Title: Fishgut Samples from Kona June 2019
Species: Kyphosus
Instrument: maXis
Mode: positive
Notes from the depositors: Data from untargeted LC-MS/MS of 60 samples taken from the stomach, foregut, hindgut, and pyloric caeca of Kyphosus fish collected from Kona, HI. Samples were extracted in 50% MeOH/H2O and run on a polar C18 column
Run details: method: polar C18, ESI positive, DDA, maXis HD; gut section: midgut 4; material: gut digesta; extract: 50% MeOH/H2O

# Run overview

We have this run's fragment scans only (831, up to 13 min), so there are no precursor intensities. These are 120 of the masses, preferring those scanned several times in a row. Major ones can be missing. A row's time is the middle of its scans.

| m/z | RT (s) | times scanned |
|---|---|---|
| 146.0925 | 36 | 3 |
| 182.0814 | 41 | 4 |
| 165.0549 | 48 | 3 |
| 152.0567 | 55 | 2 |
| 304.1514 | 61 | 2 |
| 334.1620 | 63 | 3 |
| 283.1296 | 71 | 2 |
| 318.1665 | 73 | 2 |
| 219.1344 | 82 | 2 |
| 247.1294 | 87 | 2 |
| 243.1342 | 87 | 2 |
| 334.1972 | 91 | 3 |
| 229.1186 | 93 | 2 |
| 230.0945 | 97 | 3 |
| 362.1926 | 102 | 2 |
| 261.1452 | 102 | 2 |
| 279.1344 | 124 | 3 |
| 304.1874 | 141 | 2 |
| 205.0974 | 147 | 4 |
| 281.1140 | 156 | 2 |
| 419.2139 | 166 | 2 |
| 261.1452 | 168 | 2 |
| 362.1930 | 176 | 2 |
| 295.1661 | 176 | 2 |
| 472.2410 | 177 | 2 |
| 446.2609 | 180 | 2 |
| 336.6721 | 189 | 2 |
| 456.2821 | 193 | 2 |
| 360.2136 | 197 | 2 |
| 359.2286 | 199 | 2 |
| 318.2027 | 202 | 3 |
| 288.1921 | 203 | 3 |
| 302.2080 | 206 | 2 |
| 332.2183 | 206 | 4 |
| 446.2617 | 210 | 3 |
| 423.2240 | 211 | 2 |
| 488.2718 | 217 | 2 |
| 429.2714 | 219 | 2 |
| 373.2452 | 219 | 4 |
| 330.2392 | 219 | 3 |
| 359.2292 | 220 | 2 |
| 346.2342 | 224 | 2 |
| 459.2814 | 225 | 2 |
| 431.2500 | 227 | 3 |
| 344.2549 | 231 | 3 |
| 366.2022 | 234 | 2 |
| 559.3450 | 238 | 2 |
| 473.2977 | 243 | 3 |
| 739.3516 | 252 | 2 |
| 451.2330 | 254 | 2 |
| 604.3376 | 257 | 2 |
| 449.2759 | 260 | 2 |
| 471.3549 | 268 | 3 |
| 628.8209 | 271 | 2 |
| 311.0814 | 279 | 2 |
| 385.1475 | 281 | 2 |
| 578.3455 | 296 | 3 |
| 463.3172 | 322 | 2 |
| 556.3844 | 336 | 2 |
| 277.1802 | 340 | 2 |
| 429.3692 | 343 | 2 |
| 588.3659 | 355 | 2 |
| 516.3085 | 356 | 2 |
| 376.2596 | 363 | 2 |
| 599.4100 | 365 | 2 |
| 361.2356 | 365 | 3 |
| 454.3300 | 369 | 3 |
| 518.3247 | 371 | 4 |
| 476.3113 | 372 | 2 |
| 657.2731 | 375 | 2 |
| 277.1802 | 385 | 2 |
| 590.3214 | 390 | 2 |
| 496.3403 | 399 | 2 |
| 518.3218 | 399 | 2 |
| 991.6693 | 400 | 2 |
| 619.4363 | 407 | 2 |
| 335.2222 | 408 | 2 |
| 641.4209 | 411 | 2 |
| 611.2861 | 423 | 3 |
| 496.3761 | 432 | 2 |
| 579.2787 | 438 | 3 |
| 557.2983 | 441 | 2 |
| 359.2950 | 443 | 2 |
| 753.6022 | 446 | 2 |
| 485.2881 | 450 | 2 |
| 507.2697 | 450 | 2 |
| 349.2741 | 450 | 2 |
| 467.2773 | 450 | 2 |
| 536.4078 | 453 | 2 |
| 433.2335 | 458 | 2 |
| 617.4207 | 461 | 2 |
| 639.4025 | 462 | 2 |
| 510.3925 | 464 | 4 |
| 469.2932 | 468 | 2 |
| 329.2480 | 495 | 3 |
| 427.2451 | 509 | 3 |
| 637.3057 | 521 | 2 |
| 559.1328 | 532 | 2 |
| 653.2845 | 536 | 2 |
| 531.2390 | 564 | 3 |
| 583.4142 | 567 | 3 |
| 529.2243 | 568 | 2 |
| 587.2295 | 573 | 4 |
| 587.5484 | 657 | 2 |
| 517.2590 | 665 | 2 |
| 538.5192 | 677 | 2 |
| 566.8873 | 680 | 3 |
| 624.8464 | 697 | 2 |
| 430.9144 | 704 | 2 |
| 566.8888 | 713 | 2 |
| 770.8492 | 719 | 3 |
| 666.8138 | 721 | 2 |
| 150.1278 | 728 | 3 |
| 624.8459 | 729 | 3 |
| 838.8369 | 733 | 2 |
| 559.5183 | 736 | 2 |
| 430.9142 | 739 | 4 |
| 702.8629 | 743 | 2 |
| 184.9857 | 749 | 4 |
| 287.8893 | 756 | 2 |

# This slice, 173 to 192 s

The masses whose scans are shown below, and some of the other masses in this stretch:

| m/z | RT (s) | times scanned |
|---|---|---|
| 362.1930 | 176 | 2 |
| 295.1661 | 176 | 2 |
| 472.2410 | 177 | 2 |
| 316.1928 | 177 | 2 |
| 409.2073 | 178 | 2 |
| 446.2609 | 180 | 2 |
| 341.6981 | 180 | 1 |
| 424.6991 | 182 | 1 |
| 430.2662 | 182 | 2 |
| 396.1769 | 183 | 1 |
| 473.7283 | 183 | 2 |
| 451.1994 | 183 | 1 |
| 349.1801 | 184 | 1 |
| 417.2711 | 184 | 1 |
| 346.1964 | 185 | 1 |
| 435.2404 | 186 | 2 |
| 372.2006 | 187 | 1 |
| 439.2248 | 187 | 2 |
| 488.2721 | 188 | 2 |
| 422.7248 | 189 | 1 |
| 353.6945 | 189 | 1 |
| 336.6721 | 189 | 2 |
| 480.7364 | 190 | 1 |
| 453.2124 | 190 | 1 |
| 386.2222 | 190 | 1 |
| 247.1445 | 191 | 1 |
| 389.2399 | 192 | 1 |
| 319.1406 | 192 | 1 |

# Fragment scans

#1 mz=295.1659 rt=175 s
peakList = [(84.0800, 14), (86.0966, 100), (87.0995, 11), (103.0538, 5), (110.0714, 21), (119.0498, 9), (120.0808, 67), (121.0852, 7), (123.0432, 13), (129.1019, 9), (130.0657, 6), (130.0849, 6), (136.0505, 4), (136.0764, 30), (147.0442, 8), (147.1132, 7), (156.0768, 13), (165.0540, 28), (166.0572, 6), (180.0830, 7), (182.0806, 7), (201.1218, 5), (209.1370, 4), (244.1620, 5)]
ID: Tentatively H-Leu-Tyr-OH, CC(C)CC(N)C(=O)NC(Cc1ccc(O)cc1)C(=O)O or a related isomer (C15H22N2O4, [M+H]+). Likely class: Carboxylic acids and derivatives.
Peak formulas, by exact mass: 84.0800 C5H10N+ | 86.0966 C5H12N+ | 103.0538 C8H7+ | 119.0498 C8H7O+ | 123.0432 C7H7O2+ | 129.1019 C6H13N2O+ | 130.0657 C9H8N+ | 136.0764 C8H10NO+ | 147.0442 C9H7O2+ | 147.1132 C6H15N2O2+ | 165.0540 C9H9O3+ | 182.0806 C9H12NO3+

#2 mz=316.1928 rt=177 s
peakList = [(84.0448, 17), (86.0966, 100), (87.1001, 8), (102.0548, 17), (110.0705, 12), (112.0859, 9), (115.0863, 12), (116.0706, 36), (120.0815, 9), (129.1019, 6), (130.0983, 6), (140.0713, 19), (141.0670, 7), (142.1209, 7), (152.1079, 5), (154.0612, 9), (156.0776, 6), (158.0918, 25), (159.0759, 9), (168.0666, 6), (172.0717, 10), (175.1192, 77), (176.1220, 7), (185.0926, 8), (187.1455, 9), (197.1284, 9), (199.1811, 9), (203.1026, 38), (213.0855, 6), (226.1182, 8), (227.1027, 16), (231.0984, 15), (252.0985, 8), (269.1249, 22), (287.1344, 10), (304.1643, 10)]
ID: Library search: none. Formula: undetermined. Low-mass fragments fit 140.0713 C7H10NO2+, 116.0706 C5H10NO2+, 115.0863 C5H11N2O+, 102.0548 C4H8NO2+, 86.0966 C5H12N+, 84.0448 C4H6NO+.

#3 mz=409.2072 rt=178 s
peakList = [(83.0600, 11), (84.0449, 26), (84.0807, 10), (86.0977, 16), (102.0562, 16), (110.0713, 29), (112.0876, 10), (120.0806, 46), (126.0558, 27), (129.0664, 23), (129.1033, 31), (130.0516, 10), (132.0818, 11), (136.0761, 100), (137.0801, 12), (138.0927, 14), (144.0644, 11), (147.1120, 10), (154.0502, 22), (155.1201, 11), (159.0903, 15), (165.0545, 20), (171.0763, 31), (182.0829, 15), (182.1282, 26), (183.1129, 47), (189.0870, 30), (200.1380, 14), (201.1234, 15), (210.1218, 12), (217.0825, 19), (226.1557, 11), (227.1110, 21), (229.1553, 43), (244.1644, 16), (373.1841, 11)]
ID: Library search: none. Formula: undetermined. Low-mass fragments fit 171.0763 C7H11N2O3+, 154.0502 C7H8NO3+, 136.0761 C8H10NO+, 129.0664 C5H9N2O2+, 110.0713 C5H8N3+, 84.0807 C5H10N+, 84.0449 C4H6NO+, 83.0600 C4H7N2+.

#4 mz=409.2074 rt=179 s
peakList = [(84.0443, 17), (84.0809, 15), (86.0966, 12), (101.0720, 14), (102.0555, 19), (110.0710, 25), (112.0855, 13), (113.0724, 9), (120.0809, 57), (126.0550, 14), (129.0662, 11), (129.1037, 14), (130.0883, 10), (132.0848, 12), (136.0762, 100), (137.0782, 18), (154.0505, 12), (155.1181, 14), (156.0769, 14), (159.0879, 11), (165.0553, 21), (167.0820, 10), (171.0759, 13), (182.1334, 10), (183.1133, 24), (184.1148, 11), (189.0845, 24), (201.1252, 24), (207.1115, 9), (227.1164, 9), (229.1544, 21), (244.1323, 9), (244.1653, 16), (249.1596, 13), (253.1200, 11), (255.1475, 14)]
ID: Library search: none. Formula: undetermined. Low-mass fragments fit 171.0759 C7H11N2O3+, 167.0820 C8H11N2O2+, 156.0769 C6H10N3O2+, 155.1181 C8H15N2O+, 154.0505 C7H8NO3+, 136.0762 C8H10NO+, 129.0662 C5H9N2O2+, 126.0550 C6H8NO2+, 110.0710 C5H8N3+, 102.0555 C4H8NO2+, 86.0966 C5H12N+, 84.0809 C5H10N+, 84.0443 C4H6NO+.

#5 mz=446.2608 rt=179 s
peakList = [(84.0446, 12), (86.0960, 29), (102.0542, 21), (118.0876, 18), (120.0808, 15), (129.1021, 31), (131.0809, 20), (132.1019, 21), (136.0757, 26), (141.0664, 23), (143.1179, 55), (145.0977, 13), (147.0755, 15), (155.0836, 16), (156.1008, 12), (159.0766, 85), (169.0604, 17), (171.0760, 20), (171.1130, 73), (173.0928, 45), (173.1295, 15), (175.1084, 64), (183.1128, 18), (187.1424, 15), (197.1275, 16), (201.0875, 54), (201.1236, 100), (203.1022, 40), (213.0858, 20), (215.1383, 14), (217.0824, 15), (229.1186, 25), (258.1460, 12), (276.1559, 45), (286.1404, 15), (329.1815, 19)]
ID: Likely formula C19H35N5O7 ([M+H]+, ion C19H36N5O7+). A better scan would help confirm this.
Peak formulas, by exact mass: 84.0446 C4H6NO+ | 86.0960 C5H12N+ | 102.0542 C4H8NO2+ | 129.1021 C6H13N2O+ | 131.0809 C5H11N2O2+ | 132.1019 C6H14NO2+ | 136.0757 C8H10NO+ | 141.0664 C6H9N2O2+ | 143.1179 C7H15N2O+ | 145.0977 C6H13N2O2+ | 159.0766 C6H11N2O3+ | 169.0604 C7H9N2O3+ | 171.0760 C7H11N2O3+ | 171.1130 C8H15N2O2+ | 173.0928 C7H13N2O3+ | 173.1295 C8H17N2O2+ | 175.1084 C7H15N2O3+ | 183.1128 C9H15N2O2+ | 197.1275 C8H15N5O+• | 201.0875 C8H13N2O4+ | 201.1236 C9H17N2O3+ | 203.1022 C8H15N2O4+ | 213.0858 C7H11N5O3+• | 215.1383 C10H19N2O3+ | 217.0824 C8H13N2O5+ | 229.1186 C10H17N2O4+ | 276.1559 C11H22N3O5+ | 286.1404 C12H20N3O5+ | 329.1815 C14H25N4O5+
Chance of each structure for C19H35N5O7 [M+H]+: CC(C)CC(NC(=O)C(NC(=O)C(N)CC(N)=O)C(C)C)C(=O)NC(C(=O)O)C(C)O (in silico) (0.06) | CCC(C)C(NC(=O)C(NC(=O)C(N)CC(N)=O)C(C)C)C(=O)NC(C(=O)O)C(C)O (in silico) (0.04) | something else (0.90)

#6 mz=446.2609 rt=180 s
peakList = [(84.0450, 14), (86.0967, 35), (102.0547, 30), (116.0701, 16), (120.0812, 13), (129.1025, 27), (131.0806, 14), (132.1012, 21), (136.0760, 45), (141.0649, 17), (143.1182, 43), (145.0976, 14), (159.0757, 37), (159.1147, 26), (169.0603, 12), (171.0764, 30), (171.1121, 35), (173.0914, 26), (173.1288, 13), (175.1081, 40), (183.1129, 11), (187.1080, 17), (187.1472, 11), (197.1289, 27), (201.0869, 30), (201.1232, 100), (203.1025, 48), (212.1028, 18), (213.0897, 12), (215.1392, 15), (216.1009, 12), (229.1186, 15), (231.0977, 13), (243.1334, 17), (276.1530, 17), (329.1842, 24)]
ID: Likely formula C19H35N5O7 ([M+H]+, ion C19H36N5O7+). A better scan would help confirm this.
Peak formulas, by exact mass: 84.0450 C4H6NO+ | 86.0967 C5H12N+ | 102.0547 C4H8NO2+ | 116.0701 C5H10NO2+ | 129.1025 C6H13N2O+ | 132.1012 C6H14NO2+ | 136.0760 C8H10NO+ | 143.1182 C7H15N2O+ | 145.0976 C6H13N2O2+ | 159.0757 C6H11N2O3+ | 169.0603 C7H9N2O3+ | 171.0764 C7H11N2O3+ | 171.1121 C8H15N2O2+ | 173.0914 C7H13N2O3+ | 173.1288 C8H17N2O2+ | 175.1081 C7H15N2O3+ | 183.1129 C9H15N2O2+ | 187.1080 C8H15N2O3+ | 187.1472 C14H19+ | 197.1289 C10H17N2O2+ | 201.0869 C8H13N2O4+ | 201.1232 C9H17N2O3+ | 203.1025 C8H15N2O4+ | 212.1028 C9H14N3O3+ | 213.0897 C12H11N3O+• | 215.1392 C10H19N2O3+ | 216.1009 C11H12N4O+• | 229.1186 C10H17N2O4+ | 231.0977 C9H15N2O5+ | 243.1334 C11H19N2O4+

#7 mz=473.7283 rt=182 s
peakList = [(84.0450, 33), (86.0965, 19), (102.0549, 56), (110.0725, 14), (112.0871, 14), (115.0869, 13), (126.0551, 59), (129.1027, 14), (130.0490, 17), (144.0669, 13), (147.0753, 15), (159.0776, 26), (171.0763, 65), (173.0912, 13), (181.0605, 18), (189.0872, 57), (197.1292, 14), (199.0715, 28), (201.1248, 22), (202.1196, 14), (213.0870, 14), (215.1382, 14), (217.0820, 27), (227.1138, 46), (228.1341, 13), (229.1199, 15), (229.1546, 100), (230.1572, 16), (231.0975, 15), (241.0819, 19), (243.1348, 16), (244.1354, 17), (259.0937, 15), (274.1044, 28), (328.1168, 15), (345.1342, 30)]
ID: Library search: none. Formula: undetermined. Low-mass fragments fit 171.0763 C7H11N2O3+, 129.1027 C6H13N2O+, 126.0551 C6H8NO2+, 115.0869 C5H11N2O+, 112.0871 C5H10N3+, 102.0549 C4H8NO2+, 86.0965 C5H12N+, 84.0450 C4H6NO+.

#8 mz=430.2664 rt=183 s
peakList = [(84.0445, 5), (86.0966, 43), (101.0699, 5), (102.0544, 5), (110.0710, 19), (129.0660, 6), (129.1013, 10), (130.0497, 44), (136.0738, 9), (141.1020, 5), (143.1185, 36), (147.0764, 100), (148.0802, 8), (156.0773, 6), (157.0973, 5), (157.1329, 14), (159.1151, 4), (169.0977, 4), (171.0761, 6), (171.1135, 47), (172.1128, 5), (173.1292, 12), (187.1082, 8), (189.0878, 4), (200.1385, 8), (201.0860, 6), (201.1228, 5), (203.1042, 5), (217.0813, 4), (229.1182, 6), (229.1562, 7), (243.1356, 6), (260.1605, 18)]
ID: Likely formula C19H35N5O6 ([M+H]+, ion C19H36N5O6+).
Peak formulas, by exact mass: 84.0445 C4H6NO+ | 86.0966 C5H12N+ | 102.0544 C4H8NO2+ | 110.0710 C5H8N3+ | 129.0660 C5H9N2O2+ | 130.0497 C5H8NO3+ | 141.1020 C7H13N2O+ | 143.1185 C7H15N2O+ | 147.0764 C5H11N2O3+ | 156.0773 C6H10N3O2+ | 157.0973 C7H13N2O2+ | 157.1329 C8H17N2O+ | 169.0977 C8H13N2O2+ | 171.0761 C7H11N2O3+ | 171.1135 C8H15N2O2+ | 172.1128 C12H14N+ | 173.1292 C8H17N2O2+ | 187.1082 C8H15N2O3+ | 189.0878 C7H13N2O4+ | 200.1385 C9H18N3O2+ | 201.1228 C9H17N2O3+ | 217.0813 C8H13N2O5+ | 229.1182 C10H17N2O4+ | 260.1605 C11H22N3O4+

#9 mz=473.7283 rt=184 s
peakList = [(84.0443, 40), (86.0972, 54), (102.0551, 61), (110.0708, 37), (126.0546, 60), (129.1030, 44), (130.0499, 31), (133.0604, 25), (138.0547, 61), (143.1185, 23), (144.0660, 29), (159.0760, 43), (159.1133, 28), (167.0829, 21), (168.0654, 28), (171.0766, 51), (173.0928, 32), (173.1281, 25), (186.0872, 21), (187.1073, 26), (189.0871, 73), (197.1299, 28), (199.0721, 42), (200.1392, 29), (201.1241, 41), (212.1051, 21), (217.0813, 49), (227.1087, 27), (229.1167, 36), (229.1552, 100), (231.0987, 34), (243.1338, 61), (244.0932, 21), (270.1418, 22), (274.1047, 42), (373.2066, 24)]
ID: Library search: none. Formula: undetermined. Low-mass fragments fit 171.0766 C7H11N2O3+, 168.0654 C8H10NO3+, 159.1133 C7H15N2O2+, 159.0760 C6H11N2O3+, 144.0660 C6H10NO3+, 143.1185 C7H15N2O+, 138.0547 C7H8NO2+, 130.0499 C5H8NO3+, 110.0708 C5H8N3+, 102.0551 C4H8NO2+, 84.0443 C4H6NO+.

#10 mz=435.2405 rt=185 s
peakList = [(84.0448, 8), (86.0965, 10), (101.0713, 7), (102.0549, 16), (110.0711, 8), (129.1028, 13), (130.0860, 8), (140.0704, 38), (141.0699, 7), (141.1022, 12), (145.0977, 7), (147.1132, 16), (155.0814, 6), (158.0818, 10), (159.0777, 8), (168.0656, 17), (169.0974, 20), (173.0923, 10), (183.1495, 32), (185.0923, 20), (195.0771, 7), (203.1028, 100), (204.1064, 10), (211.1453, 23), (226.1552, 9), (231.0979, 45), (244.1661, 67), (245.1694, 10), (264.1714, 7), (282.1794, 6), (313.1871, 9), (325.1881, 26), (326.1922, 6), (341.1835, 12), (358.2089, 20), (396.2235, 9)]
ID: Probably not a sample metabolite as such: magnesium adduct ion, MgC15H38N3O8Na+.

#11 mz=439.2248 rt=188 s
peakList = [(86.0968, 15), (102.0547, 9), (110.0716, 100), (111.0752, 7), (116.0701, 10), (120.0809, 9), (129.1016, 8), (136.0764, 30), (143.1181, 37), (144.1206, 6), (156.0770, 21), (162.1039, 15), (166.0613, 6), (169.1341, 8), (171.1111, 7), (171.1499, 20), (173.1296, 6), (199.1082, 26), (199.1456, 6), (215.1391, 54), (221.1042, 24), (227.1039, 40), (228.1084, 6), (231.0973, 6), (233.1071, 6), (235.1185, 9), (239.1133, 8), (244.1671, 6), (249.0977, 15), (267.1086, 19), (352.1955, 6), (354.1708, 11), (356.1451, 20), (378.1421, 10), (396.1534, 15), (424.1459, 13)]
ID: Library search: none. Formula: undetermined. Low-mass fragments fit 171.1499 C9H19N2O+, 169.1341 C9H17N2O+, 156.0770 C6H10N3O2+, 143.1181 C7H15N2O+, 116.0701 C5H10NO2+, 110.0716 C5H8N3+, 102.0547 C4H8NO2+, 86.0968 C5H12N+.

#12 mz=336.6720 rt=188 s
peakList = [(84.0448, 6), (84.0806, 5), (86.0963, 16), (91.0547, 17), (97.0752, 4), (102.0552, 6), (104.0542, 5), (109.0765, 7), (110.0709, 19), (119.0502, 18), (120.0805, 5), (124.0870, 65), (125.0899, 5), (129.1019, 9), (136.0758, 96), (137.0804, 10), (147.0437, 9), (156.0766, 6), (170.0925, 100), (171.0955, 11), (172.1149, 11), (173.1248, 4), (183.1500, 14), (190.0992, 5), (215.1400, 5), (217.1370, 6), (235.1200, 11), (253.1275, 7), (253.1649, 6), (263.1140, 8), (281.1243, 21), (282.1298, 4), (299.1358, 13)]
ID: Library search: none. Formula: undetermined. Low-mass fragments fit 136.0758 C8H10NO+, 124.0870 C6H10N3+, 110.0709 C5H8N3+, 109.0765 C6H9N2+, 102.0552 C4H8NO2+, 91.0547 C7H7+, 86.0963 C5H12N+, 84.0806 C5H10N+, 84.0448 C4H6NO+.

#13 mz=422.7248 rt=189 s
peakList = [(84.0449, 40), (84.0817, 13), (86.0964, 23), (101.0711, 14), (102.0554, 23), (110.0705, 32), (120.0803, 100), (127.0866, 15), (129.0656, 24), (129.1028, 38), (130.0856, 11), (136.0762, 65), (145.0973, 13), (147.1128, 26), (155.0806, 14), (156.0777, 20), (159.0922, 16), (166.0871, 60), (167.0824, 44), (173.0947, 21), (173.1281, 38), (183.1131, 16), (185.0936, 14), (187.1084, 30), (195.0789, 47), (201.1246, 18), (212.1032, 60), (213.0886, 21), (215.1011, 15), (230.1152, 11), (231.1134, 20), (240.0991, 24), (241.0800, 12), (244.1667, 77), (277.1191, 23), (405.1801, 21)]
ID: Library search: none. Formula: undetermined. Low-mass fragments fit 159.0922 C10H11N2+, 147.1128 C6H15N2O2+, 145.0973 C6H13N2O2+, 136.0762 C8H10NO+, 129.1028 C6H13N2O+, 129.0656 C5H9N2O2+, 127.0866 C6H11N2O+, 102.0554 C4H8NO2+, 101.0711 C4H9N2O+, 86.0964 C5H12N+, 84.0449 C4H6NO+.

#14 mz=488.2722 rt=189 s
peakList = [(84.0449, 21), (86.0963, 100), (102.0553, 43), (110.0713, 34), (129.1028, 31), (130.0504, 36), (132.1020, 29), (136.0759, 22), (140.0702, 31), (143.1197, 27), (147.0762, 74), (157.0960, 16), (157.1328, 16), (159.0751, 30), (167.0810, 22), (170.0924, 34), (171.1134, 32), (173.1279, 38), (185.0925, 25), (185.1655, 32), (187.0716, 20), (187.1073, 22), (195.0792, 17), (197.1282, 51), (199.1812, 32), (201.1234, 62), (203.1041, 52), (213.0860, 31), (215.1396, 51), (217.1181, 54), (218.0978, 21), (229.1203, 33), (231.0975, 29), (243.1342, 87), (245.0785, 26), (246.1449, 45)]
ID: Tentative composition C21H38N5O8+. This spectrum alone may not be enough to confirm it.
Peak formulas, by exact mass: 84.0449 C4H6NO+ | 86.0963 C5H12N+ | 102.0553 C4H8NO2+ | 110.0713 C5H8N3+ | 129.1028 C6H13N2O+ | 130.0504 C5H8NO3+ | 132.1020 C6H14NO2+ | 136.0759 C8H10NO+ | 140.0702 C7H10NO2+ | 147.0762 C5H11N2O3+ | 157.1328 C8H17N2O+ | 167.0810 C8H11N2O2+ | 170.0924 C7H12N3O2+ | 171.1134 C8H15N2O2+ | 173.1279 C8H17N2O2+ | 185.0925 C8H13N2O3+ | 185.1655 C10H21N2O+ | 187.0716 C7H11N2O4+ | 187.1073 C8H15N2O3+ | 195.0792 C12H9N3+• | 197.1282 C10H17N2O2+ | 199.1812 C11H23N2O+ | 201.1234 C9H17N2O3+ | 213.0860 C7H11N5O3+• | 215.1396 C10H19N2O3+ | 217.1181 C9H17N2O4+ | 229.1203 C13H15N3O+• | 231.0975 C9H15N2O5+ | 243.1342 C11H19N2O4+ | 246.1449 C10H20N3O4+

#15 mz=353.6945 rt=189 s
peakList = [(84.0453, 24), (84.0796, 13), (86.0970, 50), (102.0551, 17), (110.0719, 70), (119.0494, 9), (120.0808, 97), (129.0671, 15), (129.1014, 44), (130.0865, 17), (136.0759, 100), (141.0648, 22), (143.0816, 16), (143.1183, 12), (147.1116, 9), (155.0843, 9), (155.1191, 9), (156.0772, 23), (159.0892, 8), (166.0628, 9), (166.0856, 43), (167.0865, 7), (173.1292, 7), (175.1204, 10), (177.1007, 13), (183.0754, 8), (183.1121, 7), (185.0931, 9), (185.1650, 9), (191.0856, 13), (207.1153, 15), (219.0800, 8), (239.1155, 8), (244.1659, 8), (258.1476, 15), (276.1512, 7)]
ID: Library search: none. Formula: undetermined. Low-mass fragments fit 143.1183 C7H15N2O+, 143.0816 C6H11N2O2+, 136.0759 C8H10NO+, 130.0865 C6H12NO2+, 102.0551 C4H8NO2+, 86.0970 C5H12N+.

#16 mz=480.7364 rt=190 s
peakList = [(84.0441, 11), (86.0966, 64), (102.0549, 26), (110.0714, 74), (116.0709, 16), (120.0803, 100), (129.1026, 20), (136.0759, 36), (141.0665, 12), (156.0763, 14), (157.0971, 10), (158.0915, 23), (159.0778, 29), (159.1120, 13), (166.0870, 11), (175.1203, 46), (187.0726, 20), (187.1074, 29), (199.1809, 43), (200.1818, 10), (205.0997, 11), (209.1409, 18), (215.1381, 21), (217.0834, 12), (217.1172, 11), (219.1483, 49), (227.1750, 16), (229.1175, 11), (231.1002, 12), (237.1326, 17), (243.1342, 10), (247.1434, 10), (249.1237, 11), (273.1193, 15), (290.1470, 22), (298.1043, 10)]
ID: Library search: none. Formula: undetermined. Low-mass fragments fit 166.0870 C9H12NO2+, 157.0971 C7H13N2O2+, 156.0763 C6H10N3O2+, 141.0665 C6H9N2O2+, 136.0759 C8H10NO+, 129.1026 C6H13N2O+, 116.0709 C5H10NO2+, 110.0714 C5H8N3+, 102.0549 C4H8NO2+, 86.0966 C5H12N+, 84.0441 C4H6NO+.

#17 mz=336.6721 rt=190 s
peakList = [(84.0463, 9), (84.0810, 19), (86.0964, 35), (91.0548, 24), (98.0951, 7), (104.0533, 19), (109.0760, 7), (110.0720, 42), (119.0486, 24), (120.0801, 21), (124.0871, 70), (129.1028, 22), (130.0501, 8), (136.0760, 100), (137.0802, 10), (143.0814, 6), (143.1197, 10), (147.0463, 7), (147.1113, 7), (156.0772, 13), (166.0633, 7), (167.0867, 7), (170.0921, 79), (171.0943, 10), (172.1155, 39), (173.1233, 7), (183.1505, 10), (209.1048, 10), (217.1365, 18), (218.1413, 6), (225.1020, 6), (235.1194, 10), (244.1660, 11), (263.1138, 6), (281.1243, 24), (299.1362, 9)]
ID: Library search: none. Formula: undetermined. Low-mass fragments fit 136.0760 C8H10NO+, 130.0501 C5H8NO3+, 129.1028 C6H13N2O+, 124.0871 C6H10N3+, 109.0760 C6H9N2+, 91.0548 C7H7+, 86.0964 C5H12N+, 84.0810 C5H10N+.

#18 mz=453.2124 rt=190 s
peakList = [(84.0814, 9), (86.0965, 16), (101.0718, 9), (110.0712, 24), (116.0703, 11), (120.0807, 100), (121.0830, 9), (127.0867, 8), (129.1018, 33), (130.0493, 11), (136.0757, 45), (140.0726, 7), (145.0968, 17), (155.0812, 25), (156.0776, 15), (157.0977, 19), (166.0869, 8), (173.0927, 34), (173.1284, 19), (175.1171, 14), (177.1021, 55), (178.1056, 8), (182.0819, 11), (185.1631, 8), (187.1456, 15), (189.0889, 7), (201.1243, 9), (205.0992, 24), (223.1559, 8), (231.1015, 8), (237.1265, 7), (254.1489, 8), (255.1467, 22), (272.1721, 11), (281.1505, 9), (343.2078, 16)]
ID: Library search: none. Formula: undetermined. Low-mass fragments fit 173.1284 C8H17N2O2+, 173.0927 C7H13N2O3+, 166.0869 C9H12NO2+, 157.0977 C7H13N2O2+, 145.0968 C6H13N2O2+, 136.0757 C8H10NO+, 130.0493 C5H8NO3+, 127.0867 C6H11N2O+, 116.0703 C5H10NO2+, 110.0712 C5H8N3+, 86.0965 C5H12N+, 84.0814 C5H10N+.

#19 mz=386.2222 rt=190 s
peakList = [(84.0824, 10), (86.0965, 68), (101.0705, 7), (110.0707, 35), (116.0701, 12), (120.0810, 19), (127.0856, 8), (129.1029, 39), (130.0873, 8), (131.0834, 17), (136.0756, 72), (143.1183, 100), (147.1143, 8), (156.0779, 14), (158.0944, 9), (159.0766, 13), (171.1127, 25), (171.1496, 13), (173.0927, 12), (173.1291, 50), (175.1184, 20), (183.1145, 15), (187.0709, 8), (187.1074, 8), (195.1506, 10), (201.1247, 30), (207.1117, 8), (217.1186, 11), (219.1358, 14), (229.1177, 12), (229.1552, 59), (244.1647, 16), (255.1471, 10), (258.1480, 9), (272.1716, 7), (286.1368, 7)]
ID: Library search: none. Formula: undetermined. Low-mass fragments fit 173.0927 C7H13N2O3+, 171.1496 C9H19N2O+, 171.1127 C8H15N2O2+, 159.0766 C6H11N2O3+, 143.1183 C7H15N2O+, 136.0756 C8H10NO+, 129.1029 C6H13N2O+, 116.0701 C5H10NO2+, 110.0707 C5H8N3+, 101.0705 C4H9N2O+, 86.0965 C5H12N+.

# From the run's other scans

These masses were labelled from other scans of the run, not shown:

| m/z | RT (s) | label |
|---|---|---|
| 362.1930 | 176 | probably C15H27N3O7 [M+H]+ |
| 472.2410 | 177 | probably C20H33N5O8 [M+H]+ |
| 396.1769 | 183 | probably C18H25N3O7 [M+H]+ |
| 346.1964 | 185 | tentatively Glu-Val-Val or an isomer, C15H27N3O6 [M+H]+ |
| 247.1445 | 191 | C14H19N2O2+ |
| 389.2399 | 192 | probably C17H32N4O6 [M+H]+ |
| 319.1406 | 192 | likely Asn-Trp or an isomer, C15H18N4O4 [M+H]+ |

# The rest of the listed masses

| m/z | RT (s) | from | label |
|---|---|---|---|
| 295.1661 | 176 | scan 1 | tentatively H-Leu-Tyr-OH or an isomer, C15H22N2O4 [M+H]+ |
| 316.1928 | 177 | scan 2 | unlabelled |
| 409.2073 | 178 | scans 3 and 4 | unlabelled |
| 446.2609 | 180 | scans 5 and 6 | probably C19H35N5O7 [M+H]+ |
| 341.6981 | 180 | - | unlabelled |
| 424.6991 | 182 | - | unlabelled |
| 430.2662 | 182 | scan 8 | probably C19H35N5O6 [M+H]+ |
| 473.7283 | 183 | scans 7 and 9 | unlabelled |
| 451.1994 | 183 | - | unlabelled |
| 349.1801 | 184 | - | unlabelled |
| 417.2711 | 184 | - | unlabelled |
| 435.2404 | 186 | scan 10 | probably a magnesium adduct ion |
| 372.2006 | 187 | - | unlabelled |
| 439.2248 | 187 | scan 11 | unlabelled |
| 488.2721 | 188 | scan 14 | tentatively C21H38N5O8+ |
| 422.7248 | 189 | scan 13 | unlabelled |
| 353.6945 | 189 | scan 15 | unlabelled |
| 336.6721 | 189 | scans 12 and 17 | unlabelled |
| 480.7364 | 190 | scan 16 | unlabelled |
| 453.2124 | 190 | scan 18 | unlabelled |
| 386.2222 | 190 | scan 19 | unlabelled |